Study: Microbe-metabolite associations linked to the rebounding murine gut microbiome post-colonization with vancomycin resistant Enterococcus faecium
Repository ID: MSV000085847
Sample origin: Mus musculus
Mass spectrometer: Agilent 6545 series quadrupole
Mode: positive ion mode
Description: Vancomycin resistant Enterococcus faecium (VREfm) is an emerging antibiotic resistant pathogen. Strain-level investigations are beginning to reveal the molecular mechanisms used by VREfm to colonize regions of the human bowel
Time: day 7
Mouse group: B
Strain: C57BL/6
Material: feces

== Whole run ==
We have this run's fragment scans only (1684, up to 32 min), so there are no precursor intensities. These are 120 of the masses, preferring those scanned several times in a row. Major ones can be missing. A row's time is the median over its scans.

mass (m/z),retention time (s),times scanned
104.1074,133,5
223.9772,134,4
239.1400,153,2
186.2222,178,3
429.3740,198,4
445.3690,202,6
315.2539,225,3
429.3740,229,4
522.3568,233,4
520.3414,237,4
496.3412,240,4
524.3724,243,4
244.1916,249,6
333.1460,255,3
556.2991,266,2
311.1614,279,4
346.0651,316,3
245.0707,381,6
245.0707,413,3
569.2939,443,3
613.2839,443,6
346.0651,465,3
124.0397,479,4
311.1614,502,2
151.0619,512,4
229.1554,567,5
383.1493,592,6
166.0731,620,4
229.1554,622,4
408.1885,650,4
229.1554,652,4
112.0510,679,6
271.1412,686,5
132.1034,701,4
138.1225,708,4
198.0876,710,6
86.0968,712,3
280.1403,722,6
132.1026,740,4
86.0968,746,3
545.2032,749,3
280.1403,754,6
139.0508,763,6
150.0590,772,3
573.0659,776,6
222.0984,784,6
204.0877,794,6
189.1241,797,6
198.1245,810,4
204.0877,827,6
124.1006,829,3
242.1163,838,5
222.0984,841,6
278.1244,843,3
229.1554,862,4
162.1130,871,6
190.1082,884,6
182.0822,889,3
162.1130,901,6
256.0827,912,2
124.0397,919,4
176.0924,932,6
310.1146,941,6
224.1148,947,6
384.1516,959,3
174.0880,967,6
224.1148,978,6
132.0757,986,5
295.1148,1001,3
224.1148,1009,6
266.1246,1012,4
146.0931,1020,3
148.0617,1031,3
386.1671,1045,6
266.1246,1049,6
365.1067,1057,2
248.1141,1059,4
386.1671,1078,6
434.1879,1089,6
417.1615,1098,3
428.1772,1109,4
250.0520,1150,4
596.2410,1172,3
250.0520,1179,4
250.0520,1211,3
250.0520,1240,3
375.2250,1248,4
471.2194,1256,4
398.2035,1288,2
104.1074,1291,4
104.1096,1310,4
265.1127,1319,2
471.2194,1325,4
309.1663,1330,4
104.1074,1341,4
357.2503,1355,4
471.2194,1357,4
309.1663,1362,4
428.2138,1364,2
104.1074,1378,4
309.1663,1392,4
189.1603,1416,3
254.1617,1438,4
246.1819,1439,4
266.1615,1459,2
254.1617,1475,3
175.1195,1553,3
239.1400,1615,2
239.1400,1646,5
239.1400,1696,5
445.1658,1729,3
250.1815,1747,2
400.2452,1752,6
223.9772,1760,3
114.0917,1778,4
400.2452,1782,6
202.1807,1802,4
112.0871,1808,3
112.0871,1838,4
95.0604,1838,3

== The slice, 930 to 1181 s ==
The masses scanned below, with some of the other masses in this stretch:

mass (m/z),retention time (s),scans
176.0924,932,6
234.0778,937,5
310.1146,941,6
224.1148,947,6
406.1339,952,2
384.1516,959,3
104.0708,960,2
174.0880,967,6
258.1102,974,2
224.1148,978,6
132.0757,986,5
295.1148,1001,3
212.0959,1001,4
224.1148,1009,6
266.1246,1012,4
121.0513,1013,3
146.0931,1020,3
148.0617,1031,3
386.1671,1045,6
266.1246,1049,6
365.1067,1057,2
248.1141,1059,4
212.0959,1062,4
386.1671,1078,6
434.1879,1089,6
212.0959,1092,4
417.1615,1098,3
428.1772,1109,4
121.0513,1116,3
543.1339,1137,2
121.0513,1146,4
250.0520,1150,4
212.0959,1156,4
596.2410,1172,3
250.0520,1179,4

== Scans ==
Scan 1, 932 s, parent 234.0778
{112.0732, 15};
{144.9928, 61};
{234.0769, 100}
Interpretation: Likely formula C7H17NO4S ([M+Na]+, ion C7H17NNaO4S+). Confidence 0.99. Class: Organic sulfonic acids and derivatives.
Structure candidates for C7H17NO4S [M+Na]+, most likely first:
- C[N+](C)(CCO)CCCS(=O)(=O)[O-]: 0.54
- something else: 0.46
Peak assignments:
- 112.0732: C4H11NNaO+
- 144.9928: C3H6NaO3S+ loss of C4H11NO
- 234.0769: C7H17NNaO4S+ precursor

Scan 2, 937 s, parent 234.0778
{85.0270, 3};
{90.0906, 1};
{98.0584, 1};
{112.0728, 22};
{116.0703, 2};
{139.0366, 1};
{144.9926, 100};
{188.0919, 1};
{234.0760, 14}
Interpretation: Likely formula C7H17NO4S ([M+Na]+, ion C7H17NNaO4S+). Confidence 0.87. Class: Organic sulfonic acids and derivatives.
Structure candidates for C7H17NO4S [M+Na]+, most likely first:
- C[N+](C)(CCO)CCCS(=O)(=O)[O-]: 0.50
- something else: 0.50
Peak assignments:
- 112.0728: C4H11NNaO+
- 144.9926: C3H6NaO3S+ loss of C4H11NO
- 234.0760: C7H17NNaO4S+ precursor

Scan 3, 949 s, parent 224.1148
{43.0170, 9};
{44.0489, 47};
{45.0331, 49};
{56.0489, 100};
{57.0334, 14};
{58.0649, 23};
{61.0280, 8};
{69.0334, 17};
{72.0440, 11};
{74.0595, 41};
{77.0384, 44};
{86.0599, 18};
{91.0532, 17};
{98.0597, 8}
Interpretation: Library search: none. Candidate ion formulas, none certain: C9H22NOS2+, score 0.09. By mass alone: 86.0599 C4H8NO+, 77.0384 C6H5+, 74.0595 C3H8NO+, 72.0440 C3H6NO+, 61.0280 C2H5O2+, 58.0649 C3H8N+, 57.0334 C3H5O+, 56.0489 C3H6N+, 45.0331 C2H5O+, 44.0489 C2H6N+.

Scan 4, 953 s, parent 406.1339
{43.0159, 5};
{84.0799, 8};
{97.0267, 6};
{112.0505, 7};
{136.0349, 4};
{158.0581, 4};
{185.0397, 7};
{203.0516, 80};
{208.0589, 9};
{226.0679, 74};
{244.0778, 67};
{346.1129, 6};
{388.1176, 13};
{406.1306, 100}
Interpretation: Likely formula C14H25NO11 ([M+Na]+, ion C14H25NNaO11+). Confidence 0.97. Class: Organooxygen compounds.
Structure candidates for C14H25NO11 [M+Na]+, most likely first:
- Glycan Lacto-N-biose, CC(=O)NC1C(O)OC(CO)C(O)C1OC1OC(CO)C(O)C(O)C1O: 0.17
- CC(=O)NC1C(CO)OC(O)C(O)C1OC1OC(CO)C(O)C(O)C1O: 0.08
- CC(=O)NC1C(O)OC(CO)C(O)C1OC1(CO)OC(CO)C(O)C1O: 0.07
- GlcNAcbeta1-3Galbeta, CC(=O)NC1C(OC2C(O)C(O)OC(CO)C2O)OC(CO)C(O)C1O: 0.05
- Gal.beta.1-4GlcNAc, CC(=O)NC1C(O)OC(CO)C(OC2OC(CO)C(O)C(O)C2O)C1O: 0.04
- something else: 0.59
Peak assignments:
- 84.0799: C5H10N+
- 97.0267: C3H6NaO2+
- 203.0516: C6H12NaO6+
- 226.0679: C8H13NNaO5+
- 244.0778: C8H15NNaO6+
- 346.1129: C14H20NO9+
- 406.1306: C14H25NNaO11+ precursor

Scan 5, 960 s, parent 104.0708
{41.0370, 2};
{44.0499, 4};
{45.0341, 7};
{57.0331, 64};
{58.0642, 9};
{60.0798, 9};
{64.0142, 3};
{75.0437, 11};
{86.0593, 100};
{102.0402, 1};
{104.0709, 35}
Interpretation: [M+H]+ of C4H9NO2; a weak lead is 3-aminoisobutanoic acid, CC(CN)C(=O)O or something close to it. Confidence 0.68.
Structure candidates for C4H9NO2 [M+H]+, most likely first:
- 3-aminoisobutanoic acid, CC(CN)C(=O)O: 0.39
- something else: 0.61
Peak assignments:
- 44.0499: C2H6N+ loss of C2H4O2
- 45.0341: C2H5O+ loss of C2H5NO
- 57.0331: C3H5O+ loss of CH5NO
- 58.0642: C3H8N+ loss of CH2O2
- 60.0798: C3H10N+ loss of CO2
- 75.0437: C3H7O2+ loss of CH3N
- 86.0593: C4H8NO+ loss of H2O
- 104.0709: C4H10NO2+ precursor

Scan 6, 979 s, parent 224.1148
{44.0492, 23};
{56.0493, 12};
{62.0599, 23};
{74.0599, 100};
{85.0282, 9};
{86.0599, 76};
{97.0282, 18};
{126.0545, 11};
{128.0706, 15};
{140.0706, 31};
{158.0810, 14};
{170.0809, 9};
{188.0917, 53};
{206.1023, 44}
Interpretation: Likely formula C8H17NO6 ([M+H]+, ion C8H18NO6+). Confidence 0.76. Class: Organooxygen compounds.
Peak assignments:
- 44.0492: C2H6N+
- 56.0493: C3H6N+
- 62.0599: C2H8NO+
- 74.0599: C3H8NO+
- 85.0282: C4H5O2+
- 86.0599: C4H8NO+
- 97.0282: C5H5O2+
- 126.0545: C6H8NO2+
- 128.0706: C6H10NO2+
- 140.0706: C7H10NO2+
- 158.0810: C7H12NO3+
- 170.0809: C8H12NO3+ loss of 3 H2O
- 188.0917: C8H14NO4+ loss of 2 H2O
- 206.1023: C8H16NO5+ loss of H2O

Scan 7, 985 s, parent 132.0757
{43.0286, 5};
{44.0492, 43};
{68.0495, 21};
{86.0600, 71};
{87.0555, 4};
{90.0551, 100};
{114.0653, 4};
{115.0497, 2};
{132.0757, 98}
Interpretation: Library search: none. No formula scored well. By mass alone: 90.0551 C3H8NO2+, 86.0600 C4H8NO+, 44.0492 C2H6N+.

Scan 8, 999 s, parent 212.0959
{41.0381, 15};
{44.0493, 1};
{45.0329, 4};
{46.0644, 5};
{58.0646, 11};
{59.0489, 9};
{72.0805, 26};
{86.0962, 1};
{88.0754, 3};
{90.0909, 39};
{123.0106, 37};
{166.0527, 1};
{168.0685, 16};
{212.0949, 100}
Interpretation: Composition C7H18NO4S+; not identified further. Confidence 1.00. Class: Organic sulfonic acids and derivatives.
Peak assignments:
- 41.0381: C3H5+
- 45.0329: C2H5O+
- 46.0644: C2H8N+
- 58.0646: C3H8N+
- 59.0489: C3H7O+
- 72.0805: C4H10N+
- 88.0754: C4H10NO+
- 90.0909: C4H12NO+
- 123.0106: C3H7O3S+ loss of C4H11NO
- 168.0685: C5H14NO3S+ loss of C2H4O
- 212.0949: C7H18NO4S+ precursor

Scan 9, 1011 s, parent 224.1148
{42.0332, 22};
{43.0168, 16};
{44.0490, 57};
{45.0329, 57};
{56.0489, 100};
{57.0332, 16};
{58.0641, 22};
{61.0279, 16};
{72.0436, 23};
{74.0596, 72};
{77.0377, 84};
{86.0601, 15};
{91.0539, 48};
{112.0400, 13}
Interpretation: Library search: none. No formula scored well. By mass alone: 91.0539 C7H7+, 86.0601 C4H8NO+, 74.0596 C3H8NO+, 61.0279 C2H5O2+, 57.0332 C3H5O+, 56.0489 C3H6N+, 45.0329 C2H5O+, 44.0490 C2H6N+, 42.0332 C2H4N+. Commonly read as 91.0539 (benzyl or tropylium), though other structures fit.

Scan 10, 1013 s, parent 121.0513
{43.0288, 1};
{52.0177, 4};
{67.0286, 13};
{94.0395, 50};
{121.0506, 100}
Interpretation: [M+H]+ of C5H4N4, probably Purine, c1ncc2nc[nH]c2n1. Confidence 0.86.
Structure candidates for C5H4N4 [M+H]+, most likely first:
- Purine, c1ncc2nc[nH]c2n1: 0.86
- something else: 0.14
Peak assignments:
- 52.0177: C3H2N+ loss of C2H3N3
- 67.0286: C3H3N2+ loss of C2H2N2
- 94.0395: C4H4N3+ loss of HCN
- 121.0506: C5H5N4+ precursor

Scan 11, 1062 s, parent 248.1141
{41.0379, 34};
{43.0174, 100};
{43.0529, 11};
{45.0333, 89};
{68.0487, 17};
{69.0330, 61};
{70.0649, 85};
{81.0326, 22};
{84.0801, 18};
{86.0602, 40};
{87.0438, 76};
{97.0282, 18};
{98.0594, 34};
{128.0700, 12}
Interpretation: Tentative composition C10H18NO6+. Confidence 0.68.
Peak assignments:
- 41.0379: C3H5+
- 43.0174: C2H3O+
- 45.0333: C2H5O+
- 68.0487: C4H6N+
- 69.0330: C4H5O+
- 70.0649: C4H8N+
- 81.0326: C5H5O+
- 84.0801: C5H10N+
- 86.0602: C4H8NO+
- 87.0438: C4H7O2+
- 97.0282: C5H5O2+
- 98.0594: C5H8NO+
- 128.0700: C6H10NO2+

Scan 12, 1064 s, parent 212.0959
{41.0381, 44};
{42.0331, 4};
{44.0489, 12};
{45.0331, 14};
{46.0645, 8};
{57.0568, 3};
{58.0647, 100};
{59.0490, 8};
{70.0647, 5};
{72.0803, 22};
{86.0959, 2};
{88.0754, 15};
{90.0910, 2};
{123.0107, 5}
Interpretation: [M]+ of C7H18NO4S, probably C[N+](C)(CCO)CCCS(=O)(=O)[O-]. Confidence 0.81. Class: Organic sulfonic acids and derivatives.
Structure candidates for C7H17NO4S [M]+, most likely first:
- C[N+](C)(CCO)CCCS(=O)(=O)[O-]: 0.81
- something else: 0.19
Peak assignments:
- 41.0381: C3H5+
- 42.0331: C2H4N+
- 44.0489: C2H6N+
- 45.0331: C2H5O+
- 46.0645: C2H8N+
- 58.0647: C3H8N+ dimethyliminium
- 59.0490: C3H7O+
- 70.0647: C4H8N+
- 72.0803: C4H10N+
- 88.0754: C4H10NO+
- 123.0107: C3H7O3S+ loss of C4H11NO

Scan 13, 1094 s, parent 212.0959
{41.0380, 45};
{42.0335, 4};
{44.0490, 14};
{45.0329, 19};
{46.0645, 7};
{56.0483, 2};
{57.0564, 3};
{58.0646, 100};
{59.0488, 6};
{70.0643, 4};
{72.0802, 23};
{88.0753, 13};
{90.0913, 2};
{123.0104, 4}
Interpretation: [M]+ of C7H18NO4S, probably C[N+](C)(CCO)CCCS(=O)(=O)[O-]. Confidence 0.81. Class: Organic sulfonic acids and derivatives.
Structure candidates for C7H17NO4S [M]+, most likely first:
- C[N+](C)(CCO)CCCS(=O)(=O)[O-]: 0.81
- something else: 0.19
Peak assignments:
- 41.0380: C3H5+
- 42.0335: C2H4N+
- 44.0490: C2H6N+
- 45.0329: C2H5O+
- 46.0645: C2H8N+
- 58.0646: C3H8N+ dimethyliminium
- 59.0488: C3H7O+
- 70.0643: C4H8N+
- 72.0802: C4H10N+
- 88.0753: C4H10NO+
- 123.0104: C3H7O3S+ loss of C4H11NO

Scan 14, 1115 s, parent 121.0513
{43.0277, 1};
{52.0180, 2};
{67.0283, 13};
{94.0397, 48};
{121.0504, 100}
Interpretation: [M+H]+ of C5H4N4, probably Purine, c1ncc2nc[nH]c2n1. Confidence 0.86.
Structure candidates for C5H4N4 [M+H]+, most likely first:
- Purine, c1ncc2nc[nH]c2n1: 0.86
- something else: 0.14
Peak assignments:
- 52.0180: C3H2N+ loss of C2H3N3
- 67.0283: C3H3N2+ loss of C2H2N2
- 94.0397: C4H4N3+ loss of HCN
- 121.0504: C5H5N4+ precursor

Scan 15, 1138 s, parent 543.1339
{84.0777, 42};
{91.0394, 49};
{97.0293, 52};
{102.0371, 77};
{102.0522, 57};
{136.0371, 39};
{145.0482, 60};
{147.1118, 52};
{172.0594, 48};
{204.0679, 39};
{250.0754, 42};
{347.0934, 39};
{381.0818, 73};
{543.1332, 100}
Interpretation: Tentative composition C21H28NaO15+. This scan alone may not settle the call.

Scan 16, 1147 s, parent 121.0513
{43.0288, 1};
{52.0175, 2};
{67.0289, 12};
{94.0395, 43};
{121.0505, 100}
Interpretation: [M+H]+ of C5H4N4, probably Purine, c1ncc2nc[nH]c2n1. Confidence 0.86.
Structure candidates for C5H4N4 [M+H]+, most likely first:
- Purine, c1ncc2nc[nH]c2n1: 0.86
- something else: 0.14
Peak assignments:
- 52.0175: C3H2N+ loss of C2H3N3
- 67.0289: C3H3N2+ loss of C2H2N2
- 94.0395: C4H4N3+ loss of HCN
- 121.0505: C5H5N4+ precursor

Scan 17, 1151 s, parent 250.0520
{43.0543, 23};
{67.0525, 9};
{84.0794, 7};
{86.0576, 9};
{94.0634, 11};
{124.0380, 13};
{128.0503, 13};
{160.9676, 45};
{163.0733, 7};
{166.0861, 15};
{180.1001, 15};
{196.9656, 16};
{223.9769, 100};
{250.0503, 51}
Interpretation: Reads as inorganic or metal-containing ion. This scan alone may not settle the call. Confidence 0.78.

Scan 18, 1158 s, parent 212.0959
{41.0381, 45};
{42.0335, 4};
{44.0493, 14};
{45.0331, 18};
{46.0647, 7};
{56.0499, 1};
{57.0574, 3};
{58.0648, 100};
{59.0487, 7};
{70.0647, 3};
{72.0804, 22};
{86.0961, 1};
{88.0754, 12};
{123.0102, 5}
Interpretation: [M]+ of C7H18NO4S, probably C[N+](C)(CCO)CCCS(=O)(=O)[O-]. Confidence 0.81. Class: Organic sulfonic acids and derivatives.
Structure candidates for C7H17NO4S [M]+, most likely first:
- C[N+](C)(CCO)CCCS(=O)(=O)[O-]: 0.81
- something else: 0.19
Peak assignments:
- 41.0381: C3H5+
- 42.0335: C2H4N+
- 44.0493: C2H6N+
- 45.0331: C2H5O+
- 46.0647: C2H8N+
- 58.0648: C3H8N+ dimethyliminium
- 59.0487: C3H7O+
- 72.0804: C4H10N+
- 88.0754: C4H10NO+
- 123.0102: C3H7O3S+ loss of C4H11NO

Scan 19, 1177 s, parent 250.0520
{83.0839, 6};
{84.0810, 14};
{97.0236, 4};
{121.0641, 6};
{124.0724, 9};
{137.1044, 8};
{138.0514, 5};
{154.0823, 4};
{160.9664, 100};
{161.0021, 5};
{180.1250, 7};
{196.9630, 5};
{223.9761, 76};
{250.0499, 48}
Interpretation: Reads as inorganic or metal-containing ion. Confidence 0.80.

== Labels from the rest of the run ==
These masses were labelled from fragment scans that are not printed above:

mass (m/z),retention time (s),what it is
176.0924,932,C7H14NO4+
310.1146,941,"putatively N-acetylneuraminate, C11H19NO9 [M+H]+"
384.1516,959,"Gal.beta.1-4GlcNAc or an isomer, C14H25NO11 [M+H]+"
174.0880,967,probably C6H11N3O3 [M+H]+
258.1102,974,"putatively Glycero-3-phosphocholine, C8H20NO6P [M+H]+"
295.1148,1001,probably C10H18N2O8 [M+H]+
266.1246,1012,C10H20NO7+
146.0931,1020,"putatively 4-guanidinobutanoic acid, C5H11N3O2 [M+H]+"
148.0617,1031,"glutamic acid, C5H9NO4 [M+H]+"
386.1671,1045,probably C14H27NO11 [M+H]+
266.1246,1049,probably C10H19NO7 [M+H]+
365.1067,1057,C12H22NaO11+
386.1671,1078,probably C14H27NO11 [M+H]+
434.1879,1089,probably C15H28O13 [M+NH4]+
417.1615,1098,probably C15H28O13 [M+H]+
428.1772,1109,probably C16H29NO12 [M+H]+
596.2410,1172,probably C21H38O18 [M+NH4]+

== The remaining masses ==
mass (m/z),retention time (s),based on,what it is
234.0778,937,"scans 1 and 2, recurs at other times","probably C7H17NO4S [M+Na]+ (perhaps background, or a peak's tail)"
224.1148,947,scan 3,not assigned
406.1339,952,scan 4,probably C14H25NO11 [M+Na]+
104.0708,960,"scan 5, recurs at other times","tentatively 3-aminoisobutanoic acid or an isomer, C4H9NO2 [M+H]+ (perhaps background, or a peak's tail)"
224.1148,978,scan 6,probably C8H17NO6 [M+H]+
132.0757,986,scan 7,not assigned
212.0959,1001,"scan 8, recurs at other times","C7H18NO4S+ (perhaps background, or a peak's tail)"
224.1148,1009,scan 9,not assigned
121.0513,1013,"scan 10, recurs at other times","likely Purine, C5H4N4 [M+H]+ (perhaps background, or a peak's tail)"
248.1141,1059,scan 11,tentatively C10H18NO6+
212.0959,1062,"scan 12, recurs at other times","likely C[N+](C)(CCO)CCCS(=O)(=O)[O-], C7H18NO4S [M]+, usually a lab contaminant (perhaps background, or a peak's tail)"
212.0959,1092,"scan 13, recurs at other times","likely C[N+](C)(CCO)CCCS(=O)(=O)[O-], C7H18NO4S [M]+, usually a lab contaminant (perhaps background, or a peak's tail)"
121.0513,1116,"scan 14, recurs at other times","likely Purine, C5H4N4 [M+H]+ (perhaps background, or a peak's tail)"
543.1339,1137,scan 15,tentatively C21H28NaO15+
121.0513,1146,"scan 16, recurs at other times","likely Purine, C5H4N4 [M+H]+ (perhaps background, or a peak's tail)"
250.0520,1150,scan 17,probably an inorganic or metal-containing ion
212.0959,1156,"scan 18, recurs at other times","likely C[N+](C)(CCO)CCCS(=O)(=O)[O-], C7H18NO4S [M]+, usually a lab contaminant (perhaps background, or a peak's tail)"
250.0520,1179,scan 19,probably an inorganic or metal-containing ion